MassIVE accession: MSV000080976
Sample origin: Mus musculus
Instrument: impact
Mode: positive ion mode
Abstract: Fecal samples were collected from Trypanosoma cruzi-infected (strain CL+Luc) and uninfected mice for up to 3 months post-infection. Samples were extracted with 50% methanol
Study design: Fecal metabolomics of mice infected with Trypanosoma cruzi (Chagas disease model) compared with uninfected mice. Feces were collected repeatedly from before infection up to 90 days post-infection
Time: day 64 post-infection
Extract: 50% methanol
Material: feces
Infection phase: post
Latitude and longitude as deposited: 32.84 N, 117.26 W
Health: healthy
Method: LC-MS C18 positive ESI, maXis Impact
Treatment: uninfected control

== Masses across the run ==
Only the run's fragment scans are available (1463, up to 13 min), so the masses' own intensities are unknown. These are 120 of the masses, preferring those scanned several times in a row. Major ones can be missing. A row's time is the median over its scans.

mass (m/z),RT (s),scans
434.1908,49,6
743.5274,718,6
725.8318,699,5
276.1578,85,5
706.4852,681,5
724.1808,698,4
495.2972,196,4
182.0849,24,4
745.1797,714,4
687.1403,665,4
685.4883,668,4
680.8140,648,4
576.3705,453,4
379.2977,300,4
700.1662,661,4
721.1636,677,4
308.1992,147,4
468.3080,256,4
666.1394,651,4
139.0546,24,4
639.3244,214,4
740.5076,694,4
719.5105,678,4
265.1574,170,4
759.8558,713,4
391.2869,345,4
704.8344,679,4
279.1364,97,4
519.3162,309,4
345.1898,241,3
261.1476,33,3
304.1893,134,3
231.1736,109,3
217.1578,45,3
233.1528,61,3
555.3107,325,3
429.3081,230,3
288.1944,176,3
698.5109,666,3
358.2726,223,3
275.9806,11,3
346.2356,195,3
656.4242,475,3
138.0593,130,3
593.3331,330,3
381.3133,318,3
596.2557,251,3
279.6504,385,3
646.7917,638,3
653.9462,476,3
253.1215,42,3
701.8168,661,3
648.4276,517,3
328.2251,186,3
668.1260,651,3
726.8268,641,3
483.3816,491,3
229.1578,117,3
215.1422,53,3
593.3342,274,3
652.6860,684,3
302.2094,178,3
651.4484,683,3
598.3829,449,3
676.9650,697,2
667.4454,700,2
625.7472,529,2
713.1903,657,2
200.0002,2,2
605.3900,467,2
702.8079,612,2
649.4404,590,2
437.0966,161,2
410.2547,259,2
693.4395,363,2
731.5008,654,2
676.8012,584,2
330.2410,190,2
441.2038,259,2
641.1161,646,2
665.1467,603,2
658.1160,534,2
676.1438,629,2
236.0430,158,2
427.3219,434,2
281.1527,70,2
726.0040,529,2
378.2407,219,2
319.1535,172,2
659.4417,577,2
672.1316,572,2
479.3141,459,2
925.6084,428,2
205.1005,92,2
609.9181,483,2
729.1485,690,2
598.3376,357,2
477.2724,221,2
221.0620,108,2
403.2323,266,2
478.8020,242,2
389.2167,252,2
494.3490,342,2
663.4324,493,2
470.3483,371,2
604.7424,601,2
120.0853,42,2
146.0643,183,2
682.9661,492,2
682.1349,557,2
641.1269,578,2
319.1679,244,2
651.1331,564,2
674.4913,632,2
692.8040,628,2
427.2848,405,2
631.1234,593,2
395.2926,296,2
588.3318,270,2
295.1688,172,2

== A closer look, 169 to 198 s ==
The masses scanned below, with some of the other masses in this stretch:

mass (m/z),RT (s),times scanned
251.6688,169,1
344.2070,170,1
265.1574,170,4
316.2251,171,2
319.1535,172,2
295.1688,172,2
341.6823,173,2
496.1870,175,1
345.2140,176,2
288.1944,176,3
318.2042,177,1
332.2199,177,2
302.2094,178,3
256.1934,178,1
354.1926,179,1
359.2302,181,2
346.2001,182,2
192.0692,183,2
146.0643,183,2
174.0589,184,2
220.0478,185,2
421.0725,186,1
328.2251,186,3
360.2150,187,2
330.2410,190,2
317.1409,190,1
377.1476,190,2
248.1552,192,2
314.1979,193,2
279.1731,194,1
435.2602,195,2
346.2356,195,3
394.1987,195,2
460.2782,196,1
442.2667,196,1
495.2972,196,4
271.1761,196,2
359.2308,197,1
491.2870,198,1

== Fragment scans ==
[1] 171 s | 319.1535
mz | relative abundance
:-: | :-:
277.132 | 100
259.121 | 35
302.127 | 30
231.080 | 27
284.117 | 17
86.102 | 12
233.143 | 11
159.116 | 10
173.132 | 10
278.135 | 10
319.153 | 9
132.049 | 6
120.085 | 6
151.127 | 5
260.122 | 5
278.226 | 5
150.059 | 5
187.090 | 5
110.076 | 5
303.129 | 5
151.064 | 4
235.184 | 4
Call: Best ion formula, uncertain: C14H19N6O3+. This scan alone may not settle the call.
Peak assignments:
319.153 = precursor
302.127 = C14H16N5O3+ loss of NH3
284.117 = C14H14N5O2+ loss of H2O + NH3
277.132 = C13H17N4O3+ loss of CH2N2
259.121 = C13H15N4O2+ loss of CH4N2O
233.143 = C12H17N4O+ loss of C2H2N2O2
231.080 = C12H11N2O3+ loss of C2H8N4

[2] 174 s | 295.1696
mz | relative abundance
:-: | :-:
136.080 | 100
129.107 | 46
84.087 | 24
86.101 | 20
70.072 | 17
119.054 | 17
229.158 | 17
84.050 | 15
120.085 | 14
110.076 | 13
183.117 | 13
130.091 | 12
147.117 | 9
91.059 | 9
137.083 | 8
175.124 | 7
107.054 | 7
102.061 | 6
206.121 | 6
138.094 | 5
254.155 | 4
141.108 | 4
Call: Best ion formula, uncertain: C15H23N2O4+. This scan alone may not settle the call. Some main peaks are unassigned, so the spectrum may be mixed.

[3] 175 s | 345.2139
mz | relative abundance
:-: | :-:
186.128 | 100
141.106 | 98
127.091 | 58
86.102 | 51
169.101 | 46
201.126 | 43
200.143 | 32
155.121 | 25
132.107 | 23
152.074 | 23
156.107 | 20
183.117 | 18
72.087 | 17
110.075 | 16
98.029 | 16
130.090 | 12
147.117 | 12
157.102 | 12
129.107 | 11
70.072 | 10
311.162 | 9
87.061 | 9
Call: Best ion formula, uncertain: C15H29N4O5+. This scan alone may not settle the call. Some main peaks are unassigned, so the spectrum may be mixed.

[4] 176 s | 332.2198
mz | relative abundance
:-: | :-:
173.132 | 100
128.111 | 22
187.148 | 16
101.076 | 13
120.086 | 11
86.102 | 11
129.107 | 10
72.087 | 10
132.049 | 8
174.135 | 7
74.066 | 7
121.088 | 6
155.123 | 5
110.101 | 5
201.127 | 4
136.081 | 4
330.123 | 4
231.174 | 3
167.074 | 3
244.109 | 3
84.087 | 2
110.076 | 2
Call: Likely formula C15H29N3O5 ([M+H]+, ion C15H30N3O5+).
Ranked candidates for C15H29N3O5 [M+H]+:
0.12 Thr-Val-Leu, CC(C)CC(NC(=O)C(NC(=O)C(N)C(C)O)C(C)C)C(=O)O
0.04 Thr-Val-Ile, CCC(C)C(NC(=O)C(NC(=O)C(N)C(C)O)C(C)C)C(=O)O
0.03 Ser-Ile-Ile, CCC(C)C(NC(=O)C(NC(=O)C(N)CO)C(C)CC)C(=O)O
0.81 none of these
Peak assignments:
187.148 = C14H19+
173.132 = C13H17+
121.088 = C5H13O3+

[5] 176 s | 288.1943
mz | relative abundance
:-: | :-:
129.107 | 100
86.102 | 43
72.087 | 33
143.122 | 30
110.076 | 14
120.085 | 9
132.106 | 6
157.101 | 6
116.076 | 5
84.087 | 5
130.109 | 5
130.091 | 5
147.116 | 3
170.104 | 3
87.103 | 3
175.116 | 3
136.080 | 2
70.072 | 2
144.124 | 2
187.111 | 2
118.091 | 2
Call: Likely formula C13H25N3O4 ([M+H]+, ion C13H26N3O4+). Some main peaks are unassigned, so the spectrum may be mixed.

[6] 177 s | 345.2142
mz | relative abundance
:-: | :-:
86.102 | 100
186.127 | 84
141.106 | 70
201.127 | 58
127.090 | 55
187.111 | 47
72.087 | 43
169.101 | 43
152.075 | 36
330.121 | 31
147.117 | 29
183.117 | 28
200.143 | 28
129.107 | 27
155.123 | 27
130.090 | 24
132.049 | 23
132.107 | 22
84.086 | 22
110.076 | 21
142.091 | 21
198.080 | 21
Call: Ion formula C15H29N4O5+; adduct and structure open. This scan alone may not settle the call. Some main peaks are unassigned, so the spectrum may be mixed.

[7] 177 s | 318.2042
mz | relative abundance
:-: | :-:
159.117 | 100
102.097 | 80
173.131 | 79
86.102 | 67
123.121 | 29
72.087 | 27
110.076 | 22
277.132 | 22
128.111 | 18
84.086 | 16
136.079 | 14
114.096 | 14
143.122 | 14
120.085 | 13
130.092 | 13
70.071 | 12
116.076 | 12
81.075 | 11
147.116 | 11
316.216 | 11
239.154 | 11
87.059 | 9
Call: Ion formula C14H28N3O5+; adduct and structure open. This scan alone may not settle the call. Some main peaks are unassigned, so the spectrum may be mixed.

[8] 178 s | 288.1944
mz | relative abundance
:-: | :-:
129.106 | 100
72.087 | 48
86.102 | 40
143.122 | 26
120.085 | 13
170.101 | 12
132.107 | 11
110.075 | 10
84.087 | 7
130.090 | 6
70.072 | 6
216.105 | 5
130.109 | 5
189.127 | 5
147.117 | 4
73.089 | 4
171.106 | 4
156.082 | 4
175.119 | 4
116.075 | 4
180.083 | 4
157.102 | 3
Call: Likely formula C13H25N3O4 ([M+H]+, ion C13H26N3O4+). Some main peaks are unassigned, so the spectrum may be mixed.

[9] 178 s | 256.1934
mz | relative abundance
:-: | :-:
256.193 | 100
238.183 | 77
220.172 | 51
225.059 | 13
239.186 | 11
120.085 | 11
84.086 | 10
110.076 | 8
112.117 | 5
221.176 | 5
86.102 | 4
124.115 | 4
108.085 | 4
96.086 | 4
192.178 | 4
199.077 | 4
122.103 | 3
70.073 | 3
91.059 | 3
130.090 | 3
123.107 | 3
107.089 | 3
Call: Likely formula C14H25NO3 ([M+H]+, ion C14H26NO3+). This scan alone may not settle the call.
Peak assignments:
256.193 = precursor
238.183 = C14H24NO2+ loss of H2O
220.172 = C14H22NO+ loss of 2 H2O

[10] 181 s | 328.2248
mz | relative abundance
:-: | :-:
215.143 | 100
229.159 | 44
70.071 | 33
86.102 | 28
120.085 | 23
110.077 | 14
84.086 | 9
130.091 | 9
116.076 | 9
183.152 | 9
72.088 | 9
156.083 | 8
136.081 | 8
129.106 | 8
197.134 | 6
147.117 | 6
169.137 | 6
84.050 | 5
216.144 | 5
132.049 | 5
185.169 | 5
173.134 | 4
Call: Likely formula C16H29N3O4 ([M+H]+, ion C16H30N3O4+).
Peak assignments:
197.134 = C15H17+
173.134 = C13H17+
156.083 = C11H10N+
147.117 = C11H15+

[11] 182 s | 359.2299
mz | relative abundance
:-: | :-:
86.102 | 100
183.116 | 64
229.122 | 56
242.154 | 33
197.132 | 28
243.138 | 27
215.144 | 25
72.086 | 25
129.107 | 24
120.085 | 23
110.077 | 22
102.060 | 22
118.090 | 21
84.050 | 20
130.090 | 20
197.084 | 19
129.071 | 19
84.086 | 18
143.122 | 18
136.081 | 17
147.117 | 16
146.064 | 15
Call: Ion formula C16H31N4O5+; adduct and structure open. This scan alone may not settle the call. Some main peaks are unassigned, so the spectrum may be mixed.

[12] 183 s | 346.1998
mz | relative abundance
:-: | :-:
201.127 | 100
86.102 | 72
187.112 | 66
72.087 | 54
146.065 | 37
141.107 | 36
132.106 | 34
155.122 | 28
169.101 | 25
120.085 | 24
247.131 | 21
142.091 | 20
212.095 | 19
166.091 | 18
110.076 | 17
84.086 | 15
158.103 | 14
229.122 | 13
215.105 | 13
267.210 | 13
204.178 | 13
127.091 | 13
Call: Likely formula C15H27N3O6 ([M+H]+, ion C15H28N3O6+). Some main peaks are unassigned, so the spectrum may be mixed.

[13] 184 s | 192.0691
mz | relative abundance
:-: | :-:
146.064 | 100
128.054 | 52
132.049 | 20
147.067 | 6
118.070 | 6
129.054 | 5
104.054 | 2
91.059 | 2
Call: Tentatively N-acetyl-dl-methionine, CSCCC(NC(C)=O)C(=O)O (C7H13NO3S, [M+H]+). Likely class: Carboxylic acids and derivatives.
Ranked candidates for C7H13NO3S [M+H]+:
0.52 N-acetyl-dl-methionine, CSCCC(NC(C)=O)C(=O)O
0.05 CC(=O)CNC(CCS)C(=O)O
0.43 none of these
Peak assignments:
146.064 = C6H12NOS+ loss of CH2O2
132.049 = C5H10NOS+ loss of C2H4O2
128.054 = C6H10NS+ loss of CH2O2 + H2O
118.070 = C5H12NS+ loss of C2H2O3

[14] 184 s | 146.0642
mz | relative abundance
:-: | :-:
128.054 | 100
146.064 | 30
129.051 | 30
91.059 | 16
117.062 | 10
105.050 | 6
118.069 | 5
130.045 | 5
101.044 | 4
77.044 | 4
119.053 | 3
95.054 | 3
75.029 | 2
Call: Best ion formula, uncertain: C6H12NOS+. This scan alone may not settle the call.
Peak assignments:
146.064 = precursor
128.054 = C6H10NS+ loss of H2O
118.069 = C5H12NS+ loss of CO
91.059 = C4H11S+ loss of C2HNO

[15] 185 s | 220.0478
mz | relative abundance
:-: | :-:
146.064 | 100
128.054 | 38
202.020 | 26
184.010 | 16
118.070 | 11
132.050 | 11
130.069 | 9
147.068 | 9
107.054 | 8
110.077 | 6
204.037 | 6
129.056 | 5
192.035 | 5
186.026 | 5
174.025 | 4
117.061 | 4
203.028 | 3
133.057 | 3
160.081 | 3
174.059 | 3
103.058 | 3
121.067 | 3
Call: Ranked ion formulas (unconfirmed): C8H14NO2S2+ 0.28.

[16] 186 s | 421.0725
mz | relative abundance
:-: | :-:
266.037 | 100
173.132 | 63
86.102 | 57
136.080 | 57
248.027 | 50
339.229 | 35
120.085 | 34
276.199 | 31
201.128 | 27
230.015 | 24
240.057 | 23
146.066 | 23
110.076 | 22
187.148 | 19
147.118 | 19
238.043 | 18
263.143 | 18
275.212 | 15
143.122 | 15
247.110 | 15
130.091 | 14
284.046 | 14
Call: Unknown.

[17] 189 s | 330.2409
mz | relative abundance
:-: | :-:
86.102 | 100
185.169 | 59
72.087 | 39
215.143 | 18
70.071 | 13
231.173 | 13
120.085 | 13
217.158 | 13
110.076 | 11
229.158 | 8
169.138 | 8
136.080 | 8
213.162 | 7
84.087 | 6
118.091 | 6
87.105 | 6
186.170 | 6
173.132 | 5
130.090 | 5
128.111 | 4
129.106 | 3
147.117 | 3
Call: Likely formula C16H31N3O4 ([M+H]+, ion C16H32N3O4+). Some main peaks are unassigned, so the spectrum may be mixed.

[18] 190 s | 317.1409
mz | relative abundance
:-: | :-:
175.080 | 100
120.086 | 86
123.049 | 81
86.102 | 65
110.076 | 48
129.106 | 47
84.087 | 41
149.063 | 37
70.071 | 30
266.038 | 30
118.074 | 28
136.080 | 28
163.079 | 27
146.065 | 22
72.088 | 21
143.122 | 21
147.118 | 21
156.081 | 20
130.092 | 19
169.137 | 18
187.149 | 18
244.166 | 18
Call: Ion formula C18H21O5+; adduct and structure open. This scan alone may not settle the call. Some main peaks are unassigned, so the spectrum may be mixed.

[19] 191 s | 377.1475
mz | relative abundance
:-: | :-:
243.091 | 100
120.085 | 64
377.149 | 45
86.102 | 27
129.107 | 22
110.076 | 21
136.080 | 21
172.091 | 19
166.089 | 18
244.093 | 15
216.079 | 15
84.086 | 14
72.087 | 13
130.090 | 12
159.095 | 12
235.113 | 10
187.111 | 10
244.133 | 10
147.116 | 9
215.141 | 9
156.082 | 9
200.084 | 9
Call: [M+H]+ of C17H20N4O6, probably Riboflavin, Cc1cc2nc3c(=O)[nH]c(=O)nc-3n(CC(O)C(O)C(O)CO)c2cc1C.

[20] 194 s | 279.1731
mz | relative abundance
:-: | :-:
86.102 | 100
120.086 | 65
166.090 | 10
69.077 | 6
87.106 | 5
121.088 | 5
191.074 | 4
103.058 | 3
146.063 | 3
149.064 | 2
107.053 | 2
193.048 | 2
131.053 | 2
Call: Best ion formula, uncertain: C15H23N2O3+. This scan alone may not settle the call. Some main peaks are unassigned, so the spectrum may be mixed.

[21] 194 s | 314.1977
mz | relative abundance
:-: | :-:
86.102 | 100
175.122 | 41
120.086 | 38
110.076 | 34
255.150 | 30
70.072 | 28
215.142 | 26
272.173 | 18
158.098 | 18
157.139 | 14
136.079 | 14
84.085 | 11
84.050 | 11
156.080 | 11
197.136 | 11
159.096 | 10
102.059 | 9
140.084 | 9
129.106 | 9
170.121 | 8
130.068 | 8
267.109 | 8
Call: Best ion formula, uncertain: C16H28NO5+. This spectrum alone may not be enough to confirm it. Some main peaks are unassigned, so the spectrum may be mixed.

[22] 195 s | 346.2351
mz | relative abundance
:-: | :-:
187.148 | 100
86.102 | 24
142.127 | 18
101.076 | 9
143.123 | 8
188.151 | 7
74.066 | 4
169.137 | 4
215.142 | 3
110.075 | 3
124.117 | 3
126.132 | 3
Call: Best ion formula, uncertain: C16H32N3O5+. This scan alone may not settle the call.
Peak assignments:
187.148 = C14H19+

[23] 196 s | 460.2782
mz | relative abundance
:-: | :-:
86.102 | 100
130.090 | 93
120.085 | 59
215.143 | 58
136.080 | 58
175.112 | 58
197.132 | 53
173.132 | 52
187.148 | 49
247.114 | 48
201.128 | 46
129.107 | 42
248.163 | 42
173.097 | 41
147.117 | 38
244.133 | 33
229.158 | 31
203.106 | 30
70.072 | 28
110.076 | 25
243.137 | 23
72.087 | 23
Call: Likely formula C20H37N5O7 ([M+H]+, ion C20H38N5O7+). This scan alone may not settle the call.
Peak assignments:
248.163 = C10H22N3O4+
229.158 = C11H21N2O3+
201.128 = C14H17O+
187.148 = C14H19+
175.112 = C12H15O+
173.132 = C13H17+
173.097 = C12H13O+
147.117 = C11H15+

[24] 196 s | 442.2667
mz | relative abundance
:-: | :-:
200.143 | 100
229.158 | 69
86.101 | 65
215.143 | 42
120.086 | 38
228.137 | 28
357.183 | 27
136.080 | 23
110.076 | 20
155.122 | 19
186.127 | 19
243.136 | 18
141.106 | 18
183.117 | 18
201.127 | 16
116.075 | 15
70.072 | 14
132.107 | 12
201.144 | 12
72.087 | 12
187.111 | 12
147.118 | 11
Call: No confident match or formula.

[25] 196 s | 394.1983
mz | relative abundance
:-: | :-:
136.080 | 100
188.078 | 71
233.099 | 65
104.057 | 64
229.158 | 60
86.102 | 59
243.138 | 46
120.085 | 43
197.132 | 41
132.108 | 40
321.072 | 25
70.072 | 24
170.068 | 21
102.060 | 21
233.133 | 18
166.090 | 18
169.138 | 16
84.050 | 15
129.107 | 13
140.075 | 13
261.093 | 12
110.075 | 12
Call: Ion formula C19H28N3O6+; adduct and structure open. This scan alone may not settle the call.

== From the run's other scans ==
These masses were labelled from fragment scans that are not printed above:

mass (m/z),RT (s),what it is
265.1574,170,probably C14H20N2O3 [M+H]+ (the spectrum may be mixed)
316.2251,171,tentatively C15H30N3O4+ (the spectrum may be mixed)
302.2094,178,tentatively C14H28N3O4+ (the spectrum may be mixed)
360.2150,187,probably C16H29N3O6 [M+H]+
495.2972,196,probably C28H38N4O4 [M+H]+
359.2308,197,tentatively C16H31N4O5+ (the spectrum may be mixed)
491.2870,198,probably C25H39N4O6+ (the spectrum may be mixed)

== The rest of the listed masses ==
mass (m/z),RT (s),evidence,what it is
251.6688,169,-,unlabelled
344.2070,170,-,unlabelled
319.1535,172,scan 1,tentatively C14H19N6O3+
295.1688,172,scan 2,tentatively C15H23N2O4+ (the spectrum may be mixed)
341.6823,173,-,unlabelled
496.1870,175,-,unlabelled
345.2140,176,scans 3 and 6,tentatively C15H29N4O5+ (the spectrum may be mixed)
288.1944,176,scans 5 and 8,probably C13H25N3O4 [M+H]+ (the spectrum may be mixed)
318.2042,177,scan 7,probably C14H28N3O5+ (the spectrum may be mixed)
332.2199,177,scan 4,probably C15H29N3O5 [M+H]+
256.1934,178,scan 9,probably C14H25NO3 [M+H]+
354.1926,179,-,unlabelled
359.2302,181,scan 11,probably C16H31N4O5+ (the spectrum may be mixed)
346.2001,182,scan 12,probably C15H27N3O6 [M+H]+ (the spectrum may be mixed)
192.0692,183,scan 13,"tentatively N-acetyl-dl-methionine, C7H13NO3S [M+H]+"
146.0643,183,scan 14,tentatively C6H12NOS+
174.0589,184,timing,probably [M+H-H2O]+ of the molecule that gives 192.0692 (tentatively N-acetyl-dl-methionine)
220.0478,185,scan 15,unlabelled
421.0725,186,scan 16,unlabelled
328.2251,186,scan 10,probably C16H29N3O4 [M+H]+
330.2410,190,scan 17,probably C16H31N3O4 [M+H]+ (the spectrum may be mixed)
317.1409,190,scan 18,probably C18H21O5+ (the spectrum may be mixed)
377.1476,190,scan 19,"likely Riboflavin, C17H20N4O6 [M+H]+"
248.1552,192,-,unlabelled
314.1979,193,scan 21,tentatively C16H28NO5+ (the spectrum may be mixed)
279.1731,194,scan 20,tentatively C15H23N2O3+ (the spectrum may be mixed)
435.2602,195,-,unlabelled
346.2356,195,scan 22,tentatively C16H32N3O5+
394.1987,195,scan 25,probably C19H28N3O6+
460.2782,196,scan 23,probably C20H37N5O7 [M+H]+
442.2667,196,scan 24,unlabelled
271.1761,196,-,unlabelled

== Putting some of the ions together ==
- At 183 s, 2 masses probably come from one molecule, tentatively N-acetyl-dl-methionine (C7H13NO3S): 192.0692 [M+H]+ and 174.0589 [M+H-H2O]+.